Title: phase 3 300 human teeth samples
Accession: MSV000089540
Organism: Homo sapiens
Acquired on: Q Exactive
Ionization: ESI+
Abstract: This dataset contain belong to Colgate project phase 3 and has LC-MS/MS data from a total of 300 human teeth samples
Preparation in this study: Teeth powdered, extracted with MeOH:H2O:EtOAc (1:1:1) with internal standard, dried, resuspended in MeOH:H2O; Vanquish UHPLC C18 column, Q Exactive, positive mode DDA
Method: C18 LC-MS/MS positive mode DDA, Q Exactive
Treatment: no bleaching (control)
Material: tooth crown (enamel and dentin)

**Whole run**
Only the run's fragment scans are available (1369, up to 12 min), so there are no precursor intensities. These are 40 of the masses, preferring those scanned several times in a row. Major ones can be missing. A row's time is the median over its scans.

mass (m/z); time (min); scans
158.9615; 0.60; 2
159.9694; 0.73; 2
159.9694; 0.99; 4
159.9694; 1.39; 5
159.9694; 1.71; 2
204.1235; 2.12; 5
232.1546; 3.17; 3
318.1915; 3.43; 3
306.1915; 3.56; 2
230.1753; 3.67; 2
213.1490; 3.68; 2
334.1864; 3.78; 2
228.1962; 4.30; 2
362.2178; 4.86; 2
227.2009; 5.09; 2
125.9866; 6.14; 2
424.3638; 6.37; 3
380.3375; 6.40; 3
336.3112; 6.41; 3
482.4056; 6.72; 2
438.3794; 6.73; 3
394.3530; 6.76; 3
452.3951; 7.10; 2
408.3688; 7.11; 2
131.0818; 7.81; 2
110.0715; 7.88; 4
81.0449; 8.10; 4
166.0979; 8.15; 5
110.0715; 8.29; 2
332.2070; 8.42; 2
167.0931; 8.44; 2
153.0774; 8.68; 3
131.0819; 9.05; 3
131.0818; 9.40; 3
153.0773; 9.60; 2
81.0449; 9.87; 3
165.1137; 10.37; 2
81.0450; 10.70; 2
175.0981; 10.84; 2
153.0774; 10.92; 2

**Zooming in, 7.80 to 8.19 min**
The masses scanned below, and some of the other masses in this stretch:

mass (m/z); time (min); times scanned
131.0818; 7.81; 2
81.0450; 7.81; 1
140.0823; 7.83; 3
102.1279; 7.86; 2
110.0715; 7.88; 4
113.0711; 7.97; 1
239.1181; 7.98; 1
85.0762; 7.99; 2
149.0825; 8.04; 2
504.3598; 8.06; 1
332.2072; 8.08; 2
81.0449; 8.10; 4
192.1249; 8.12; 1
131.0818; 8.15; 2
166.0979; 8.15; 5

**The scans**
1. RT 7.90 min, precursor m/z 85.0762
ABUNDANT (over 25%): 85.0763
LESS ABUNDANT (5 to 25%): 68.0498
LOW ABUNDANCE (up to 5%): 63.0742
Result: C4H9N2+; most likely C4H8N2 as [M+H]+. No structure assigned. This scan alone may not settle the call.
Peak assignments: m/z 85.0763 precursor; m/z 68.0498 C4H6N+ loss of NH3

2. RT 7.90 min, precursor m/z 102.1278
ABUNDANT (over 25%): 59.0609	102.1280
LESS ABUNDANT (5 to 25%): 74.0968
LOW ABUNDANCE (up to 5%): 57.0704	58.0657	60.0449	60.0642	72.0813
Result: Composition C6H16N+; not identified further.

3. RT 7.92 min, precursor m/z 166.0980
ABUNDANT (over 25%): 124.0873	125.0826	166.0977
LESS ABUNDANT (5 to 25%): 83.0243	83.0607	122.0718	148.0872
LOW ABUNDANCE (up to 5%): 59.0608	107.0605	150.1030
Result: C8H12N3O+; most likely C8H11N3O as [M+H]+. No structure assigned.
Peak assignments: m/z 166.0977 precursor; m/z 148.0872 C8H10N3+ loss of H2O; m/z 124.0873 C6H10N3+ loss of C2H2O; m/z 122.0718 C6H8N3+ loss of C2H4O; m/z 83.0607 C4H7N2+ loss of C4H5NO; m/z 83.0243 C3H3N2O+ loss of C5H9N
Possible structures for C8H11N3O [M+H]+ (probability): 0.09 N-(2,5-dimethylpyrimidin-4-yl)acetamide, CC(=O)Nc1nc(C)ncc1C (in silico); 0.04 CC(=O)Nc1cnc(C)nc1C (in silico); 0.04 CC(=O)Nc1nc(C)cnc1C (in silico); 0.83 none of these

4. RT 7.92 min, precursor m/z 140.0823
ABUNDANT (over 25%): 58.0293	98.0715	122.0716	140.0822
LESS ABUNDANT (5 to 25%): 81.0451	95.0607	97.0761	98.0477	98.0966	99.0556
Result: C6H10N3O+; most likely C6H9N3O as [M+H]+. No structure assigned.
Peak assignments: m/z 140.0822 precursor; m/z 122.0716 C6H8N3+ loss of H2O; m/z 99.0556 C4H7N2O+ loss of C2H3N; m/z 98.0715 C4H8N3+ loss of C2H2O; m/z 97.0761 C5H9N2+ loss of HNCO; m/z 95.0607 C5H7N2+ loss of CH3NO; m/z 81.0451 C4H5N2+ loss of C2H5NO; m/z 58.0293 C2H4NO+ loss of C4H6N2

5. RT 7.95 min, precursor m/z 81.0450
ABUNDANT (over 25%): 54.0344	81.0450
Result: C4H5N2+; most likely C4H4N2 as [M+H]+. No structure assigned. This scan alone may not settle the call.
Peak assignments: m/z 81.0450 precursor; m/z 54.0344 C3H4N+ loss of HCN
Possible structures for C4H4N2 [M+H]+ (probability): 0.27 Pyrimidine, c1cncnc1; 0.20 Pyrazine, c1cnccn1; 0.07 Pyridazine, c1ccnnc1; 0.46 none of these

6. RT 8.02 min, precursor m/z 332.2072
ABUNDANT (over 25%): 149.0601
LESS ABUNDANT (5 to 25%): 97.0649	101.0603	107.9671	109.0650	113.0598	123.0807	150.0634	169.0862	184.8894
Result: C16H30NO6+; most likely C16H26O6 as [M+NH4]+. No structure assigned. This scan alone may not settle the call.
Peak assignments: m/z 169.0862 C9H13O3+ loss of C7H17NO3; m/z 149.0601 C9H9O2+; m/z 123.0807 C8H11O+; m/z 113.0598 C6H9O2+; m/z 109.0650 C7H9O+; m/z 101.0603 C5H9O2+; m/z 97.0649 C6H9O+

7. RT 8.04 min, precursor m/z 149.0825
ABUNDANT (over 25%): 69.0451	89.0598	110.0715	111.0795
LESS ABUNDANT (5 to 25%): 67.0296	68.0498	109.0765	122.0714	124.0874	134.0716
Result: Best ion formula, uncertain: C7H9N4+.
Peak assignments: m/z 122.0714 C6H8N3+ loss of HCN; m/z 110.0715 C5H8N3+ loss of C2HN; m/z 109.0765 C6H9N2+ loss of CN2; m/z 69.0451 C3H5N2+ loss of C4H4N2; m/z 68.0498 C4H6N+ loss of C3H3N3; m/z 67.0296 C3H3N2+ loss of C4H6N2

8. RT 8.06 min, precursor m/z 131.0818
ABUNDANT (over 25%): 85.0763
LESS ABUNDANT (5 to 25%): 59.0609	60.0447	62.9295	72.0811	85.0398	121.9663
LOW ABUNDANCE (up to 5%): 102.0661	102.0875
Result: C5H11N2O2+; most likely C5H10N2O2 as [M+H]+. No structure assigned. Class: Carboxylic acids and derivatives.
Peak assignments: m/z 85.0763 C4H9N2+ loss of CH2O2; m/z 85.0398 C3H5N2O+ loss of C2H6O; m/z 72.0811 C4H10N+ loss of CHNO2; m/z 60.0447 C2H6NO+ loss of C3H5NO; m/z 59.0609 C2H7N2+ loss of C3H4O2
Possible structures for C5H10N2O2 [M+H]+ (probability): 0.20 O=C(O)C1CCCNN1; 0.06 1-amino-l-proline, NN1CCCC1C(=O)O; 0.05 piperazine-2-carboxylic acid, O=C(O)C1CNCCN1; 0.69 none of these

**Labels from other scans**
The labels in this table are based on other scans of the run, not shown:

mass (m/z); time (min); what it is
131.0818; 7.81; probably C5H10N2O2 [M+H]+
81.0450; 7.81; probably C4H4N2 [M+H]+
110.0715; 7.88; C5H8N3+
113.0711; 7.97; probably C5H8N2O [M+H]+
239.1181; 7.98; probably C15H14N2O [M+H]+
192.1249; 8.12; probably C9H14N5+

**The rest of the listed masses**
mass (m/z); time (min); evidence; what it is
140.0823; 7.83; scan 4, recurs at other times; probably C6H9N3O [M+H]+ (perhaps background, or a peak's tail)
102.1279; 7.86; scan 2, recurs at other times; probably C6H16N+ (perhaps background, or a peak's tail)
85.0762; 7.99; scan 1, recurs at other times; probably C4H8N2 [M+H]+ (perhaps background, or a peak's tail)
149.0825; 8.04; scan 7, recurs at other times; tentatively C7H9N4+ (perhaps background, or a peak's tail)
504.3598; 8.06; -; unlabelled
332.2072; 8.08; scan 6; probably C16H26O6 [M+NH4]+
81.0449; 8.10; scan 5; probably C4H4N2 [M+H]+
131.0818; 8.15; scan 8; probably C5H10N2O2 [M+H]+
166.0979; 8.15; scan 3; probably C8H11N3O [M+H]+